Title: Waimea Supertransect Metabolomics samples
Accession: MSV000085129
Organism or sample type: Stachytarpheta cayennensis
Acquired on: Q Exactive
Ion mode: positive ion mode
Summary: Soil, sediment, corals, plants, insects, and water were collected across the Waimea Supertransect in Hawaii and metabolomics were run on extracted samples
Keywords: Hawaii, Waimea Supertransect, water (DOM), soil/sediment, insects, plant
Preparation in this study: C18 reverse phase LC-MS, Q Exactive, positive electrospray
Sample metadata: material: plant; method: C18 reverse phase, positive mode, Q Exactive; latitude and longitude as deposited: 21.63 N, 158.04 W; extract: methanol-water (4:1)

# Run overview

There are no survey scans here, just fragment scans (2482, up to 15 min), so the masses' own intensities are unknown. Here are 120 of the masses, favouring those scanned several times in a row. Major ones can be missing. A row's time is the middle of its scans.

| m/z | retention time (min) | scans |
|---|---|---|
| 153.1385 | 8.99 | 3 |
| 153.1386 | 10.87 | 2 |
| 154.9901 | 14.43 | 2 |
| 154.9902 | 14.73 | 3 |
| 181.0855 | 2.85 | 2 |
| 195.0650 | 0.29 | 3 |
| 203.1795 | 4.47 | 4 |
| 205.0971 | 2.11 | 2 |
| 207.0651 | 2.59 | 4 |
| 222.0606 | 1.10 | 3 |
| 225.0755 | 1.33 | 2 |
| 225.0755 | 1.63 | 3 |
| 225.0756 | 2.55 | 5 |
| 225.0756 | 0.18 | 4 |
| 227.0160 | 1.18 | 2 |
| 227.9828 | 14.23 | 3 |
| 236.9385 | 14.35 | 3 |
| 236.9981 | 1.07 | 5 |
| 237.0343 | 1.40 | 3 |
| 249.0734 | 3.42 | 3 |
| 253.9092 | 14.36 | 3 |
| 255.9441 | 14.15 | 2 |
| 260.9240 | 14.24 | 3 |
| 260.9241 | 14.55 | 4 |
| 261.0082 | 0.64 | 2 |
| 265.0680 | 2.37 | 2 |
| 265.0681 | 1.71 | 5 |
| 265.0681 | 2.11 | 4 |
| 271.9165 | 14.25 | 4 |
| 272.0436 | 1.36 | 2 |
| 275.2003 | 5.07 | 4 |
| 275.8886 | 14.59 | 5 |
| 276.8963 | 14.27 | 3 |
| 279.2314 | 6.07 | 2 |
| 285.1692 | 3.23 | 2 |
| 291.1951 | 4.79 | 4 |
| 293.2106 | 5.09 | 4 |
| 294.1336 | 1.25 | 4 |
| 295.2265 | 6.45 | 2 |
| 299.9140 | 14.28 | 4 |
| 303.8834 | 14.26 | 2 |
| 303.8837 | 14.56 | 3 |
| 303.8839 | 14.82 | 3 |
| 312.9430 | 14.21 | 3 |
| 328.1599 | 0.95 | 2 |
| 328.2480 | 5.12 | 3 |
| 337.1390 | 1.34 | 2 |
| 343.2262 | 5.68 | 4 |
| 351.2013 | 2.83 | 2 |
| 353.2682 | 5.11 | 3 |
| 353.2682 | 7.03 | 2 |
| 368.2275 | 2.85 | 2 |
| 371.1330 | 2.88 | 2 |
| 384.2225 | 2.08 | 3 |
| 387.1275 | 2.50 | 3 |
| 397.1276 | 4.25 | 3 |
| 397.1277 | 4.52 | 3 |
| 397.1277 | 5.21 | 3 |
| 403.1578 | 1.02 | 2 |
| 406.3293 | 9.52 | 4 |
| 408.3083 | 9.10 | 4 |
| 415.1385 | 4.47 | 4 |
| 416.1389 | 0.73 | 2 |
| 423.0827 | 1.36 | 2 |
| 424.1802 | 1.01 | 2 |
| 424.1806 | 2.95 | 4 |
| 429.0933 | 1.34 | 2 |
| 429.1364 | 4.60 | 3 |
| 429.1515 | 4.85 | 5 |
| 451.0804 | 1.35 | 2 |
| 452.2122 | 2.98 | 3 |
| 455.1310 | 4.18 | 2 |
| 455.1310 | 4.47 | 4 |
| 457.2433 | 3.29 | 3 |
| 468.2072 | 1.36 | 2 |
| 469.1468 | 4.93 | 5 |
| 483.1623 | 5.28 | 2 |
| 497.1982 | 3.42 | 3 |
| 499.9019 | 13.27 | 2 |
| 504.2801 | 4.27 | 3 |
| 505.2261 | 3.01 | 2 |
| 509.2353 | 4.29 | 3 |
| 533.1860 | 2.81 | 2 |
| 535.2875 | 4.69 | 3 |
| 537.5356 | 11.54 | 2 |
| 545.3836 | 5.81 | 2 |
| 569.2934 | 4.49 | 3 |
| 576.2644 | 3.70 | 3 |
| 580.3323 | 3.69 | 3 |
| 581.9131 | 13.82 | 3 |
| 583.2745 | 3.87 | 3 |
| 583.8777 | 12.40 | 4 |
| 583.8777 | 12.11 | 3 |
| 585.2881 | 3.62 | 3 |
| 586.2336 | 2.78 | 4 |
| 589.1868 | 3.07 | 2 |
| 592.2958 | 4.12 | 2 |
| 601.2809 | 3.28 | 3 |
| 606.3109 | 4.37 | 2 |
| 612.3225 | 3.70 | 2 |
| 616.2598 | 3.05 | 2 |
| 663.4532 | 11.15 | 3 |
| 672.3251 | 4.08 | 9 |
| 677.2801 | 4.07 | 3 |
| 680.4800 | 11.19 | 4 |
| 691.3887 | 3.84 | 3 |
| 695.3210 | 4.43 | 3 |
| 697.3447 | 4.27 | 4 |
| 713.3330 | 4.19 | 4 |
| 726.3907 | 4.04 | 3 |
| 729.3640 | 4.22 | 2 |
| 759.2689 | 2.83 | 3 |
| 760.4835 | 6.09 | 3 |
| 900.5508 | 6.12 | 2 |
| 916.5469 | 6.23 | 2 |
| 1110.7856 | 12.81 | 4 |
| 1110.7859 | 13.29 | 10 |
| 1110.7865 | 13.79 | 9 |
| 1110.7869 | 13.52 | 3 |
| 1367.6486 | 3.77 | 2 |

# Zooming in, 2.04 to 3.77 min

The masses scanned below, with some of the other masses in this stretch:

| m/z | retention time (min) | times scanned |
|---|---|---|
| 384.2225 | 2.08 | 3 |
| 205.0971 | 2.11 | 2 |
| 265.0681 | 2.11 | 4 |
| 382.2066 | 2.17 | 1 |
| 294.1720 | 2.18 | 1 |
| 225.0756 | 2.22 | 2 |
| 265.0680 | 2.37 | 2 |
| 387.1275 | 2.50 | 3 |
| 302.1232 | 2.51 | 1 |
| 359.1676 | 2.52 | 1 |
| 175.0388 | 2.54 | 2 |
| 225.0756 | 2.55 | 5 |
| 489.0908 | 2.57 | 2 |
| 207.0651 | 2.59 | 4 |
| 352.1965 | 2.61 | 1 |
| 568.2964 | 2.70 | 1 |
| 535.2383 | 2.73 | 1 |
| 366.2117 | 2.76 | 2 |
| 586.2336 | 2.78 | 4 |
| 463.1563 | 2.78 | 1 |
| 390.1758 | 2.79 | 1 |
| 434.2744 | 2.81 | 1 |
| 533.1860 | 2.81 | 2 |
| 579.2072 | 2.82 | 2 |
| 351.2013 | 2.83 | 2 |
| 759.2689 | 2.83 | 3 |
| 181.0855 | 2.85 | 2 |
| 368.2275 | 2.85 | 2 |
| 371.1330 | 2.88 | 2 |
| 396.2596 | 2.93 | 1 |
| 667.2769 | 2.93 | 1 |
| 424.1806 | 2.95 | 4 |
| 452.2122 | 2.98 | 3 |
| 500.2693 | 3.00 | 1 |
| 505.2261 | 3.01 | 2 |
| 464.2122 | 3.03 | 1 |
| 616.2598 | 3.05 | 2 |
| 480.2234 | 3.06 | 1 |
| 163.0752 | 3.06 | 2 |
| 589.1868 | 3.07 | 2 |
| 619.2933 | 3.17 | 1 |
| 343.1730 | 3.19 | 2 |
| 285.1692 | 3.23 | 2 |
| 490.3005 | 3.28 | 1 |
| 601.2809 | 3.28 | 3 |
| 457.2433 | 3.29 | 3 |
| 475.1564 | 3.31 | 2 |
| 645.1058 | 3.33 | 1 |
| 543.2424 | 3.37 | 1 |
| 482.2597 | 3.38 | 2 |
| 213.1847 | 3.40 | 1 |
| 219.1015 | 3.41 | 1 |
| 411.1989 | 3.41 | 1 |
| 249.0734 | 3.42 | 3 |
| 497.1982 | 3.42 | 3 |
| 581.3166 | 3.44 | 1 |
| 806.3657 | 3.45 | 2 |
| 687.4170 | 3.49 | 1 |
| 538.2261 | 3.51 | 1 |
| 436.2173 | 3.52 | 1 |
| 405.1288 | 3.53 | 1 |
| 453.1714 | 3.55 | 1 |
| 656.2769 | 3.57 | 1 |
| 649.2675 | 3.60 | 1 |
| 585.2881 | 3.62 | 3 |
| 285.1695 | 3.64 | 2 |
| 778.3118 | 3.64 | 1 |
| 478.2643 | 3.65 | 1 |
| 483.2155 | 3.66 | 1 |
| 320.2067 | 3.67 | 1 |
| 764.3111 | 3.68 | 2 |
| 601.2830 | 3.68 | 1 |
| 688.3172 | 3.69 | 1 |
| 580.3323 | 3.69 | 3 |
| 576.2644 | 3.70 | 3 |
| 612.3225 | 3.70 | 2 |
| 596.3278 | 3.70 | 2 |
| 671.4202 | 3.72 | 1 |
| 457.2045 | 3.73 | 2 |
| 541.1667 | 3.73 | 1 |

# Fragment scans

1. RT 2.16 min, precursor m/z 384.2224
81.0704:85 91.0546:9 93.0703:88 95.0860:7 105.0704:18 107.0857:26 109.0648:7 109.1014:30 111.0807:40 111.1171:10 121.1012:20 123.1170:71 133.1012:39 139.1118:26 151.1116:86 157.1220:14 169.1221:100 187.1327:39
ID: C16H34NO9+; most likely C16H30O9 as [M+NH4]+. No structure assigned. Confidence 0.99.
Peak assignments:
  187.1327 C10H19O3+ loss of C6H15NO6
  169.1221 C10H17O2+
  157.1220 C9H17O2+
  151.1116 C10H15O+
  139.1118 C9H15O+
  133.1012 C10H13+
  123.1170 C9H15+
  121.1012 C9H13+
  111.1171 C8H15+
  111.0807 C7H11O+
  109.1014 C8H13+
  109.0648 C7H9O+
  107.0857 C8H11+
  105.0704 C8H9+
  95.0860 C7H11+
  93.0703 C7H9+
  91.0546 C7H7+
  81.0704 C6H9+

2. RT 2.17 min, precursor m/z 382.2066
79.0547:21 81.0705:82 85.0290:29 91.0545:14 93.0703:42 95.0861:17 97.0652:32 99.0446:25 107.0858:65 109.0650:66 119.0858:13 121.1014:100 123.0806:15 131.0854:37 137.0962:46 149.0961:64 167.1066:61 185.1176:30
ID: Composition C16H32NO9+; not identified further. Confidence 0.99.
Peak assignments:
  185.1176 C10H17O3+ loss of C6H15NO6
  167.1066 C10H15O2+
  149.0961 C10H13O+
  137.0962 C9H13O+
  131.0854 C10H11+
  123.0806 C8H11O+
  121.1014 C9H13+
  119.0858 C9H11+
  109.0650 C7H9O+
  107.0858 C8H11+
  99.0446 C5H7O2+
  97.0652 C6H9O+
  95.0861 C7H11+
  93.0703 C7H9+
  91.0545 C7H7+
  85.0290 C4H5O2+
  81.0705 C6H9+
  79.0547 C6H7+

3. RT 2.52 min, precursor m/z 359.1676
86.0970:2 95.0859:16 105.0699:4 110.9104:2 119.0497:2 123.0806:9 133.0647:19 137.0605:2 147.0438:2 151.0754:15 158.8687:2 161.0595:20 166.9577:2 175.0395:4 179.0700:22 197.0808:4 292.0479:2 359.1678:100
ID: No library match. Ranked ion formulas (unconfirmed): C15H28NaO8+ 0.61. If right, neutral C15H28O8, [M+Na]+. If C15H28NaO8+: assigned product ions: 197.0808 C10H13O4+, 179.0700 C10H11O3+, 175.0395 C10H7O3+, 161.0595 C10H9O2+, 151.0754 C9H11O2+, 147.0438 C9H7O2+, 137.0605 C8H9O2+, 133.0647 C9H9O+, 123.0806 C8H11O+, 119.0497 C8H7O+, 105.0699 C8H9+, 95.0859 C7H11+.

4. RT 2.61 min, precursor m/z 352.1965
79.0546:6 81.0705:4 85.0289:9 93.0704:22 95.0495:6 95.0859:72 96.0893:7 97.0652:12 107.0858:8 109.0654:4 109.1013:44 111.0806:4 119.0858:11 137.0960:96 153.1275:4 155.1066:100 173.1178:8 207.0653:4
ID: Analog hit: 2-(hydroxymethyl)-6-(6-hydroxy-6-methyl-3-propan-2-ylcyclohex-3-en-1-yl)oxyoxane-3,4,5-triol | CC(C)C1=CCC(C)(O)C(OC2OC(CO)C(O)C(O)C2O)C1 | [M+NH4]+ | delta +1.9793 | +O -CH2. Formula C15H26O8, [M+NH4]+. The scaffold is a hypothesis.
Peak assignments:
  173.1178 C9H17O3+ loss of C6H13NO5
  155.1066 C9H15O2+ loss of C6H15NO6
  153.1275 C10H17O+ loss of C5H13NO7
  137.0960 C9H13O+
  119.0858 C9H11+
  111.0806 C7H11O+
  109.1013 C8H13+
  109.0654 C7H9O+
  107.0858 C8H11+
  97.0652 C6H9O+
  95.0859 C7H11+
  95.0495 C6H7O+
  93.0704 C7H9+
  85.0289 C4H5O2+
  81.0705 C6H9+
  79.0546 C6H7+

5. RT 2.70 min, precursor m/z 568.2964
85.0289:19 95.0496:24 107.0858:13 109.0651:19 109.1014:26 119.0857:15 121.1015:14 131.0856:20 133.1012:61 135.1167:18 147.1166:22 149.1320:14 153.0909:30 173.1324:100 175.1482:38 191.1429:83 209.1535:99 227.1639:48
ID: C25H46NO13+; most likely C25H42O13 as [M+NH4]+. No structure assigned. Confidence 0.99.
Peak assignments:
  227.1639 C13H23O3+
  209.1535 C13H21O2+
  191.1429 C13H19O+
  175.1482 C13H19+
  173.1324 C13H17+
  153.0909 C9H13O2+
  149.1320 C11H17+
  147.1166 C11H15+
  135.1167 C10H15+
  133.1012 C10H13+
  131.0856 C10H11+
  121.1015 C9H13+
  119.0857 C9H11+
  109.1014 C8H13+
  109.0651 C7H9O+
  107.0858 C8H11+
  95.0496 C6H7O+
  85.0289 C4H5O2+

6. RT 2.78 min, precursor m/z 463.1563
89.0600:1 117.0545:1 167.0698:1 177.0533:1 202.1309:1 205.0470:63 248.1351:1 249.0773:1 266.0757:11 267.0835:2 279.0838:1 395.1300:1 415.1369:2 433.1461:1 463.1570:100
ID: Tentatively COc1cc(C(O)C(CO)Oc2c(OC)cc(C(O)C(O)CO)cc2OC)ccc1O (C21H28O10, [M+Na]+). Confidence 0.60.
Peak assignments:
  463.1570 C21H28NaO10+ precursor
  266.0757 C11H15NaO6+•
  205.0470 C9H10NaO4+
Candidates for C21H28O10 [M+Na]+, with the chance of each:
  0.60 COc1cc(C(O)C(CO)Oc2c(OC)cc(C(O)C(O)CO)cc2OC)ccc1O
  0.40 something else

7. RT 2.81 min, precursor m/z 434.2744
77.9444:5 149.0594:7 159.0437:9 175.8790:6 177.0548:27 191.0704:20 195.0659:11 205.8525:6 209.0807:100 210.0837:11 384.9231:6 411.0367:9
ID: C21H40NO8+; most likely C21H36O8 as [M+NH4]+. No structure assigned. A better scan would help confirm this. Confidence 0.85.
Peak assignments:
  209.0807 C11H13O4+
  195.0659 C10H11O4+
  191.0704 C11H11O3+
  177.0548 C10H9O3+
  159.0437 C10H7O2+
  149.0594 C9H9O2+

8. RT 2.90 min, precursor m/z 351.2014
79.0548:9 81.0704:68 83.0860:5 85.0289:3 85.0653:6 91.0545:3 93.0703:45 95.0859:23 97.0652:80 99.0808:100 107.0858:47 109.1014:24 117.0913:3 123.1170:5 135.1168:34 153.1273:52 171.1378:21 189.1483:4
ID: C16H31O8+; most likely C16H30O8 as [M+H]+. No structure assigned. Confidence 0.73.
Peak assignments:
  189.1483 C10H21O3+ loss of C6H10O5
  171.1378 C10H19O2+ loss of C6H12O6
  153.1273 C10H17O+ loss of C6H14O7
  135.1168 C10H15+
  123.1170 C9H15+
  109.1014 C8H13+
  107.0858 C8H11+
  99.0808 C6H11O+
  97.0652 C6H9O+
  95.0859 C7H11+
  93.0703 C7H9+
  85.0653 C5H9O+
  83.0860 C6H11+
  81.0704 C6H9+
  79.0548 C6H7+

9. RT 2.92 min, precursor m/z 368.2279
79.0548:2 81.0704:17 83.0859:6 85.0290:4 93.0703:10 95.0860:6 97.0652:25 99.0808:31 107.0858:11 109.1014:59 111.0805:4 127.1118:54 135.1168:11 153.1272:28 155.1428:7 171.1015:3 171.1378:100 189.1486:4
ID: Appears at about the same time as scan 8, and the two masses fit one molecule, C16H30O8, as [M+H]+ there and [M+NH4]+ here. That would make the ion C16H34NO8+.
Peak assignments:
  189.1486 C10H21O3+ loss of C6H13NO5
  171.1378 C10H19O2+ loss of C6H15NO6
  155.1428 C10H19O+
  153.1272 C10H17O+
  135.1168 C10H15+
  127.1118 C8H15O+
  111.0805 C7H11O+
  109.1014 C8H13+
  107.0858 C8H11+
  99.0808 C6H11O+
  97.0652 C6H9O+
  95.0860 C7H11+
  93.0703 C7H9+
  83.0859 C6H11+
  81.0704 C6H9+

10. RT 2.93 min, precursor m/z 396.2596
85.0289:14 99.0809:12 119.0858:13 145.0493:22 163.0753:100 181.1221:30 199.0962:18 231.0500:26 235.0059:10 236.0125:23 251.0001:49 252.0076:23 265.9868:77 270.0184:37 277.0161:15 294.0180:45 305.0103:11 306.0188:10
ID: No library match. Formula: undetermined. Fragments with one fitting formula: 119.0858 C9H11+, 99.0809 C6H11O+, 85.0289 C4H5O2+.

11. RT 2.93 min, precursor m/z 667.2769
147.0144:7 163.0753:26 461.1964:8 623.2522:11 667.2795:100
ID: C27H48NaO17+; most likely C27H48O17 as [M+Na]+. No structure assigned. This ion alone may not settle the call. Confidence 0.71.
Peak assignments:
  667.2795 C27H48NaO17+ precursor
  623.2522 C25H44NaO16+ loss of C2H4O
  163.0753 C10H11O2+

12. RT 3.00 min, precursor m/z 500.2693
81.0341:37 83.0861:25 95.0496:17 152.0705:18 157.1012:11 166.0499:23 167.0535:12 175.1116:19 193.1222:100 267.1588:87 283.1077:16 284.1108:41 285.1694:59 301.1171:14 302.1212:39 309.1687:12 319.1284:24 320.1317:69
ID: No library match. Formula: undetermined. Fragments with one fitting formula: 157.1012 C12H13+, 152.0705 C8H10NO2+, 95.0496 C6H7O+, 83.0861 C6H11+, 81.0341 C5H5O+.

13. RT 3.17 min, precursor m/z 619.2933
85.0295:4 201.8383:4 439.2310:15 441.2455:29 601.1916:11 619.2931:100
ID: Tentative composition C27H48NaO14+. Confidence 0.70.
Peak assignments:
  619.2931 C27H48NaO14+ precursor
  441.2455 C21H38NaO8+ loss of C6H10O6
  439.2310 C21H36NaO8+ loss of C6H12O6
  85.0295 C4H5O2+

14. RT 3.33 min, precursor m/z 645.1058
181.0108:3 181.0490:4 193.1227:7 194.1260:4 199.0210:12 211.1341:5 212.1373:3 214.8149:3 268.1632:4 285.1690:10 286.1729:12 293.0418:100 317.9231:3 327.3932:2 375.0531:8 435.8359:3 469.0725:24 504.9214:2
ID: C27H26NaO17+; most likely C27H26O17 as [M+Na]+. No structure assigned. Confidence 0.95.
Peak assignments:
  375.0531 C12H16NaO12+
  293.0418 C15H10NaO5+
  199.0210 C6H8NaO6+
  193.1227 C12H17O2+
Candidates for C27H26O17 [M+Na]+, with the chance of each:
  0.12 Clerodendrin, O=C(O)C1OC(OC2C(Oc3cc(O)c4c(=O)cc(-c5ccc(O)cc5)oc4c3)OC(C(=O)O)C(O)C2O)C(O)C(O)C1O
  0.88 something else

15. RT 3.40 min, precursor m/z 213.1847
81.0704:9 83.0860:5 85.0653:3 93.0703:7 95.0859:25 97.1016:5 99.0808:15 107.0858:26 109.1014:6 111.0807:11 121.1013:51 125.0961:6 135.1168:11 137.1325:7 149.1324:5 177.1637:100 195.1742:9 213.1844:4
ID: C13H25O2+; most likely C13H24O2 as [M+H]+. No structure assigned. Confidence 0.87.
Peak assignments:
  213.1844 C13H25O2+ precursor
  195.1742 C13H23O+ loss of H2O
  177.1637 C13H21+ loss of 2 H2O
  149.1324 C11H17+
  137.1325 C10H17+ loss of C3H8O2
  135.1168 C10H15+
  125.0961 C8H13O+ loss of C5H12O
  111.0807 C7H11O+ loss of C6H14O
  109.1014 C8H13+ loss of C5H12O2
  107.0858 C8H11+
  99.0808 C6H11O+ loss of C7H14O
  97.1016 C7H13+ loss of C6H12O2
  95.0859 C7H11+ loss of C6H14O2
  93.0703 C7H9+
  83.0860 C6H11+ loss of C7H14O2
  81.0704 C6H9+ loss of C7H16O2

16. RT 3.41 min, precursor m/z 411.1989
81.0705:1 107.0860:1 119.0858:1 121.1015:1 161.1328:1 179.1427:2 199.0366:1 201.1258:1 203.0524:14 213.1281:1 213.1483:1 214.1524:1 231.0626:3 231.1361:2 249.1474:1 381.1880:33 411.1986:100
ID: C19H32NaO8+; most likely C19H32O8 as [M+Na]+. No structure assigned. Confidence 0.98.
Peak assignments:
  411.1986 C19H32NaO8+ precursor
  381.1880 C18H30NaO7+ loss of CH2O
  231.1361 C13H20NaO2+ loss of C6H12O6
  203.0524 C6H12NaO6+
  179.1427 C12H19O+

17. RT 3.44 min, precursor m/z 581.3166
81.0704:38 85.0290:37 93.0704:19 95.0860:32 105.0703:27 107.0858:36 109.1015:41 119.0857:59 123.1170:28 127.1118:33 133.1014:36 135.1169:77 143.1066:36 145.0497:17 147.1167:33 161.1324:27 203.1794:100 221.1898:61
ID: C27H49O13+; most likely C27H48O13 as [M+H]+. No structure assigned. Confidence 0.87.
Peak assignments:
  221.1898 C15H25O+
  203.1794 C15H23+
  161.1324 C12H17+
  147.1167 C11H15+
  145.0497 C6H9O4+
  143.1066 C8H15O2+
  135.1169 C10H15+
  133.1014 C10H13+
  127.1118 C8H15O+
  123.1170 C9H15+
  119.0857 C9H11+
  109.1015 C8H13+
  107.0858 C8H11+
  105.0703 C8H9+
  95.0860 C7H11+
  93.0704 C7H9+
  85.0290 C4H5O2+
  81.0704 C6H9+

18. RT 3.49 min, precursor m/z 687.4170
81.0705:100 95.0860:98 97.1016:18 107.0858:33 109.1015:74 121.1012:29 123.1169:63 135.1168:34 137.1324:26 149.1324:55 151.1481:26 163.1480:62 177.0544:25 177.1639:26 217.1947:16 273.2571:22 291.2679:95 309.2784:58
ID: Tentative composition C32H63O15+. Confidence 0.81.
Peak assignments:
  309.2784 C20H37O2+
  291.2679 C20H35O+
  273.2571 C20H33+
  217.1947 C16H25+
  177.1639 C13H21+
  177.0544 C10H9O3+
  163.1480 C12H19+
  151.1481 C11H19+
  149.1324 C11H17+
  137.1324 C10H17+
  135.1168 C10H15+
  123.1169 C9H15+
  121.1012 C9H13+
  109.1015 C8H13+
  107.0858 C8H11+
  97.1016 C7H13+
  95.0860 C7H11+
  81.0705 C6H9+

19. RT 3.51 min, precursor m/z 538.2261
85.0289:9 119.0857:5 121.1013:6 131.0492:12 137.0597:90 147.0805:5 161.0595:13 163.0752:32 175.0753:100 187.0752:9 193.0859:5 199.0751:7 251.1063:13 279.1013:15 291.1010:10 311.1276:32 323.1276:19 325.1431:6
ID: Level 3: C26H32O11 | [M+NH4]+ | Dehydrodiconiferyl alcohol 4-O-beta-D-glucopyranoside or isomer | COc1cc(C2Oc3c(OC)cc(C=CCO)cc3C2CO)ccc1OC1OC(CO)C(O)C(O)C1O. Class: 2-arylbenzofuran flavonoids.
Peak assignments:
  311.1276 C19H19O4+
  291.1010 C19H15O3+
  279.1013 C18H15O3+
  251.1063 C17H15O2+
  199.0751 C13H11O2+
  193.0859 C11H13O3+
  187.0752 C12H11O2+
  175.0753 C11H11O2+
  161.0595 C10H9O2+
  147.0805 C10H11O+
  137.0597 C8H9O2+
  131.0492 C9H7O+
  85.0289 C4H5O2+

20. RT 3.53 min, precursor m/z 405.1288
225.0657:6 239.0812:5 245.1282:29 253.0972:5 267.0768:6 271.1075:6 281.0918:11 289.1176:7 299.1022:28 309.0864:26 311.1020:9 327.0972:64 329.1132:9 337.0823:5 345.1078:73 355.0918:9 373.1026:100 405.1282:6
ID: C19H21N2O8+; most likely C19H20N2O8 as [M+H]+. No structure assigned. Confidence 0.86.
Peak assignments:
  405.1282 C19H21N2O8+ precursor
  373.1026 C18H17N2O7+ loss of CH4O
  355.0918 C18H15N2O6+
  345.1078 C17H17N2O6+ loss of C2H4O2
  337.0823 C18H13N2O5+
  329.1132 C17H17N2O5+ loss of C2H4O3
  327.0972 C17H15N2O5+ loss of C2H6O3
  311.1020 C17H15N2O4+ loss of C2H6O4
  309.0864 C17H13N2O4+
  299.1022 C16H15N2O4+ loss of C3H6O4
  289.1176 C15H17N2O4+ loss of C4H4O4
  281.0918 C16H13N2O3+ loss of C3H8O5
  271.1075 C15H15N2O3+ loss of C4H6O5
  267.0768 C15H11N2O3+ loss of C4H10O5
  253.0972 C15H13N2O2+ loss of C4H8O6
  245.1282 C14H17N2O2+ loss of C5H4O6
  239.0812 C14H11N2O2+ loss of C5H10O6
  225.0657 C13H9N2O2+ loss of C6H12O6

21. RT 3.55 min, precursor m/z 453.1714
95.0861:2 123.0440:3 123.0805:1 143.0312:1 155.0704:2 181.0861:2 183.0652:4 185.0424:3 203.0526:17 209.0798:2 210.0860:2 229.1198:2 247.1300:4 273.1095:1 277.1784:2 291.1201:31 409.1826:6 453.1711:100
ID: C20H30NaO10+; most likely C20H30O10 as [M+Na]+. No structure assigned. Confidence 0.94.
Peak assignments:
  453.1711 C20H30NaO10+ precursor
  409.1826 C19H30NaO8+ loss of CO2
  291.1201 C14H20NaO5+ loss of C6H10O5
  277.1784 C15H26NaO3+ loss of C5H4O7
  247.1300 C13H20NaO3+
  229.1198 C13H18NaO2+
  203.0526 C6H12NaO6+
  185.0424 C6H10NaO5+
  183.0652 C9H11O4+
  181.0861 C10H13O3+
  155.0704 C8H11O3+
  123.0805 C8H11O+
  123.0440 C7H7O2+
  95.0861 C7H11+

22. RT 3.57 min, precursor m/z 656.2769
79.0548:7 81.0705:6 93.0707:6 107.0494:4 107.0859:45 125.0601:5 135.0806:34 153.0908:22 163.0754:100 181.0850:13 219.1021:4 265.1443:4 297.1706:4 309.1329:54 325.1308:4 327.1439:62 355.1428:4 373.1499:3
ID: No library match. Ranked ion formulas (unconfirmed): C27H46NO17+ 0.37. Fragments with one fitting formula: 135.0806 C9H11O+, 107.0859 C8H11+, 79.0548 C6H7+.

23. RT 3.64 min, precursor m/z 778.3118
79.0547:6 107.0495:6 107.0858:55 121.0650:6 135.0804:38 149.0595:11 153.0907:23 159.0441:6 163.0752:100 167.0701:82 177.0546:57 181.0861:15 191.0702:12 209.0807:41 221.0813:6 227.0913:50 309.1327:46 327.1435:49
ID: C34H52NO19+; most likely C34H48O19 as [M+NH4]+. No structure assigned. Confidence 0.89.
Peak assignments:
  327.1435 C16H23O7+
  309.1327 C16H21O6+
  227.0913 C11H15O5+
  221.0813 C12H13O4+
  209.0807 C11H13O4+
  191.0702 C11H11O3+
  181.0861 C10H13O3+
  177.0546 C10H9O3+
  167.0701 C9H11O3+
  163.0752 C10H11O2+
  159.0441 C10H7O2+
  153.0907 C9H13O2+
  149.0595 C9H9O2+
  135.0804 C9H11O+
  121.0650 C8H9O+
  107.0858 C8H11+
  107.0495 C7H7O+
  79.0547 C6H7+

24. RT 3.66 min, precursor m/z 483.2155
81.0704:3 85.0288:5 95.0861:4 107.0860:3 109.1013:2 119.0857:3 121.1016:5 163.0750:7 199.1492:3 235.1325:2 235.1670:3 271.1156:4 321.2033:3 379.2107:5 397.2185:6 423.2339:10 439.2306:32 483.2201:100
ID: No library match. Formula: undetermined. Fragments with one fitting formula: 121.1016 C9H13+, 119.0857 C9H11+, 109.1013 C8H13+, 107.0860 C8H11+, 95.0861 C7H11+, 85.0288 C4H5O2+, 81.0704 C6H9+.

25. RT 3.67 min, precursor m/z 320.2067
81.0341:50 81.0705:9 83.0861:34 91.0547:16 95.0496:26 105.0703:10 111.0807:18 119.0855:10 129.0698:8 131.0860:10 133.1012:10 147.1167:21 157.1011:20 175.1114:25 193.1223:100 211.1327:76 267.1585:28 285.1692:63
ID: C15H30NO6+; most likely C15H26O6 as [M+NH4]+. No structure assigned. Confidence 0.98.
Peak assignments:
  285.1692 C15H25O5+ loss of H2O + NH3
  267.1585 C15H23O4+ loss of 2 H2O + NH3
  211.1327 C12H19O3+
  193.1223 C12H17O2+
  175.1114 C12H15O+
  157.1011 C12H13+
  147.1167 C11H15+
  133.1012 C10H13+
  131.0860 C10H11+
  129.0698 C10H9+
  119.0855 C9H11+
  111.0807 C7H11O+
  105.0703 C8H9+
  95.0496 C6H7O+
  91.0547 C7H7+
  83.0861 C6H11+
  81.0705 C6H9+
  81.0341 C5H5O+

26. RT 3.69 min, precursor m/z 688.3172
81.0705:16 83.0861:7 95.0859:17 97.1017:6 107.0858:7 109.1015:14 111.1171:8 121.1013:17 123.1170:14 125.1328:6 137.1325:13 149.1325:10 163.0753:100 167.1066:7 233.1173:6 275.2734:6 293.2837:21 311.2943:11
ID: Tentative composition C32H50NO15+. Confidence 0.80.
Peak assignments:
  311.2943 C20H39O2+
  293.2837 C20H37O+
  275.2734 C20H35+
  233.1173 C14H17O3+
  167.1066 C10H15O2+
  163.0753 C10H11O2+
  149.1325 C11H17+
  137.1325 C10H17+
  125.1328 C9H17+
  123.1170 C9H15+
  121.1013 C9H13+
  111.1171 C8H15+
  109.1015 C8H13+
  107.0858 C8H11+
  97.1017 C7H13+
  95.0859 C7H11+
  83.0861 C6H11+
  81.0705 C6H9+

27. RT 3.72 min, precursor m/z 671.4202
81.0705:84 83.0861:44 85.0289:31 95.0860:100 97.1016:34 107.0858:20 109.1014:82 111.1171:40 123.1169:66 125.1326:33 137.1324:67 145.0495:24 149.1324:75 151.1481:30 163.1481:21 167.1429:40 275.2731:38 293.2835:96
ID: Composition C32H63O14+; not identified further. Confidence 0.96.
Peak assignments:
  293.2835 C20H37O+
  275.2731 C20H35+
  167.1429 C11H19O+
  163.1481 C12H19+
  151.1481 C11H19+
  149.1324 C11H17+
  145.0495 C6H9O4+
  137.1324 C10H17+
  125.1326 C9H17+
  123.1169 C9H15+
  111.1171 C8H15+
  109.1014 C8H13+
  107.0858 C8H11+
  97.1016 C7H13+
  95.0860 C7H11+
  85.0289 C4H5O2+
  83.0861 C6H11+
  81.0705 C6H9+

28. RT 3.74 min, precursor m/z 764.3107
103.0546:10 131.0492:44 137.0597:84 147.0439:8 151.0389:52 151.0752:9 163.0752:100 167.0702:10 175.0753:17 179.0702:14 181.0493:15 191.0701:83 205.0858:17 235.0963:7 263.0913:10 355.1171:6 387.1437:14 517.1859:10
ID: C37H50NO16+; most likely C37H46O16 as [M+NH4]+. No structure assigned. Confidence 0.99. Class: Lignan glycosides.
Peak assignments:
  387.1437 C21H23O7+
  355.1171 C20H19O6+
  263.0913 C14H15O5+
  235.0963 C13H15O4+
  205.0858 C12H13O3+
  191.0701 C11H11O3+
  181.0493 C9H9O4+
  179.0702 C10H11O3+
  175.0753 C11H11O2+
  167.0702 C9H11O3+
  163.0752 C10H11O2+
  151.0752 C9H11O2+
  151.0389 C8H7O3+
  147.0439 C9H7O2+
  137.0597 C8H9O2+
  131.0492 C9H7O+
  103.0546 C8H7+

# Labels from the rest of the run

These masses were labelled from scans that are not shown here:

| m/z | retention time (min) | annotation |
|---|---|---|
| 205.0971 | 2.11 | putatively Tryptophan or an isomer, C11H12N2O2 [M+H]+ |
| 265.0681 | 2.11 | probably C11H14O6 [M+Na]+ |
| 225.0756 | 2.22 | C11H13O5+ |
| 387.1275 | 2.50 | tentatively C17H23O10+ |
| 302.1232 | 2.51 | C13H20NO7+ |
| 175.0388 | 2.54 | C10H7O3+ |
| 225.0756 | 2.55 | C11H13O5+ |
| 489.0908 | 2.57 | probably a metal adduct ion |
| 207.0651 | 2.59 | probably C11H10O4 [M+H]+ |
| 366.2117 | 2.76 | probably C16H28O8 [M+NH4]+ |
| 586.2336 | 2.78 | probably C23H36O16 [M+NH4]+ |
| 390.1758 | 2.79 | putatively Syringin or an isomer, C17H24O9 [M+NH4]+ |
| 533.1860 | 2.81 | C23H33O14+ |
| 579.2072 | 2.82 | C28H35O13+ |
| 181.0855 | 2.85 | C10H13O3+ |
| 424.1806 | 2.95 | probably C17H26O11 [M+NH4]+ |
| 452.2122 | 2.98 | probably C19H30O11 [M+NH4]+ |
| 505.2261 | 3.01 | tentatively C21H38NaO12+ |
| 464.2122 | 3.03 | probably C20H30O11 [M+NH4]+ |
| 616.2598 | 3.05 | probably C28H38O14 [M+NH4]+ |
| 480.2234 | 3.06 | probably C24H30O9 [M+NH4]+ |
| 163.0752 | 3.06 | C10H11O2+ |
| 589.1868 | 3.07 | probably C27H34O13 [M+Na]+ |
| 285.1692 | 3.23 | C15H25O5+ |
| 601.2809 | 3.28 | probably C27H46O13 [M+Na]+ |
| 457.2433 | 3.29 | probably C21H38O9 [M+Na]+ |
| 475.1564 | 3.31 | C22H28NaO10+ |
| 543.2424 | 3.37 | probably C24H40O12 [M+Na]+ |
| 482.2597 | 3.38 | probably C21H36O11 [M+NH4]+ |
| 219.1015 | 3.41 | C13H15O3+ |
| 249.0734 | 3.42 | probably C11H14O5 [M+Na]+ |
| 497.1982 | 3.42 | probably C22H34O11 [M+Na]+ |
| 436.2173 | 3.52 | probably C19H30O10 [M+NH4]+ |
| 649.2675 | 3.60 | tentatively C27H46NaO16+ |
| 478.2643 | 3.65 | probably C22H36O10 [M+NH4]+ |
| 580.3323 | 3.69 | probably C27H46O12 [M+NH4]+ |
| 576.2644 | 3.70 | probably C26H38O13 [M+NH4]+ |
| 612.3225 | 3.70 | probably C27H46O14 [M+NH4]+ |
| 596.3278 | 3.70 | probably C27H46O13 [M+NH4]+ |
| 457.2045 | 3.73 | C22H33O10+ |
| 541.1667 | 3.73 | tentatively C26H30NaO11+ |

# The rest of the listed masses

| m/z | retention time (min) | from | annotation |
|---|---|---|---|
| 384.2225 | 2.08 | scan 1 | probably C16H30O9 [M+NH4]+ |
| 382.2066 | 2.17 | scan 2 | C16H32NO9+ |
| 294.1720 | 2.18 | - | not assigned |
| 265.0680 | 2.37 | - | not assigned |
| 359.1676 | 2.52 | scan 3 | not assigned |
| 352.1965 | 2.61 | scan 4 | probably C15H26O8 [M+NH4]+ |
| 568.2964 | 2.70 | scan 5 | probably C25H42O13 [M+NH4]+ |
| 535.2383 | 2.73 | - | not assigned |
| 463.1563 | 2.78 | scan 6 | tentatively COc1cc(C(O)C(CO)Oc2c(OC)cc(C(O)C(O)CO)cc2OC)ccc1O, C21H28O10 [M+Na]+ |
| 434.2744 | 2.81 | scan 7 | probably C21H36O8 [M+NH4]+ |
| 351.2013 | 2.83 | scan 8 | probably C16H30O8 [M+H]+ |
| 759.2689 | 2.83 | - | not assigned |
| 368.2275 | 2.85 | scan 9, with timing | probably [M+NH4]+ of the molecule that gives 351.2013 (C16H30O8) |
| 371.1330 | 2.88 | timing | probably [M+H-2H2O]+ of the molecule that gives 424.1806 (C17H26O11) |
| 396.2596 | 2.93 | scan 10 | not assigned |
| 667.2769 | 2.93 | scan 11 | probably C27H48O17 [M+Na]+ |
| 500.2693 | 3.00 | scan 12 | not assigned |
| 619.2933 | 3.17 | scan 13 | tentatively C27H48NaO14+ |
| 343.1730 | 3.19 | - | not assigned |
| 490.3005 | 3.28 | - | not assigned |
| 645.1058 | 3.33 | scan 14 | probably C27H26O17 [M+Na]+ |
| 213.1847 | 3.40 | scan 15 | probably C13H24O2 [M+H]+ |
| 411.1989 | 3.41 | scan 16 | probably C19H32O8 [M+Na]+ |
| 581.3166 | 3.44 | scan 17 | probably C27H48O13 [M+H]+ |
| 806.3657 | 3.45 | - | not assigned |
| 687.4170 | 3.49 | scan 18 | tentatively C32H63O15+ |
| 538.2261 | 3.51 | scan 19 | tentatively Dehydrodiconiferyl alcohol 4-O-beta-D-glucopyranoside or an isomer, C26H32O11 [M+NH4]+ |
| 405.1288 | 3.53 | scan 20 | probably C19H20N2O8 [M+H]+ |
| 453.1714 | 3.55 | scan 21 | probably C20H30O10 [M+Na]+ |
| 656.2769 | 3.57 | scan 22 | not assigned |
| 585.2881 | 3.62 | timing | probably [M+Na]+ of the molecule that gives 580.3323 (C27H46O12) |
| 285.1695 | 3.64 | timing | probably [M+H-H2O]+ of the molecule that gives 320.2067 (C15H26O6) |
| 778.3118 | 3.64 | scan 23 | probably C34H48O19 [M+NH4]+ |
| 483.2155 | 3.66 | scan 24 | not assigned |
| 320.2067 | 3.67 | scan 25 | probably C15H26O6 [M+NH4]+ |
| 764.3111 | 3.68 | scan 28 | probably C37H46O16 [M+NH4]+ |
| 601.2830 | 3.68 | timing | probably [M+Na]+ of the molecule that gives 596.3278 (C27H46O13) |
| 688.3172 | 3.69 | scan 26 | tentatively C32H50NO15+ |
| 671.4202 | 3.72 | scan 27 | C32H63O14+ |

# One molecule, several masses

- At 2.83 min, 2 masses probably come from one molecule, C16H30O8: 351.2013 [M+H]+ and 368.2275 [M+NH4]+.
- At 2.95 min, 2 masses probably come from one molecule, C17H26O11: 424.1806 [M+NH4]+ and 371.1330 [M+H-2H2O]+.
- At 3.67 min, 2 masses probably come from one molecule, C15H26O6: 320.2067 [M+NH4]+ and 285.1695 [M+H-H2O]+.
- At 3.69 min, 2 masses probably come from one molecule, C27H46O12: 580.3323 [M+NH4]+ and 585.2881 [M+Na]+.
- At 3.70 min, 2 masses probably come from one molecule, C27H46O13: 596.3278 [M+NH4]+ and 601.2830 [M+Na]+.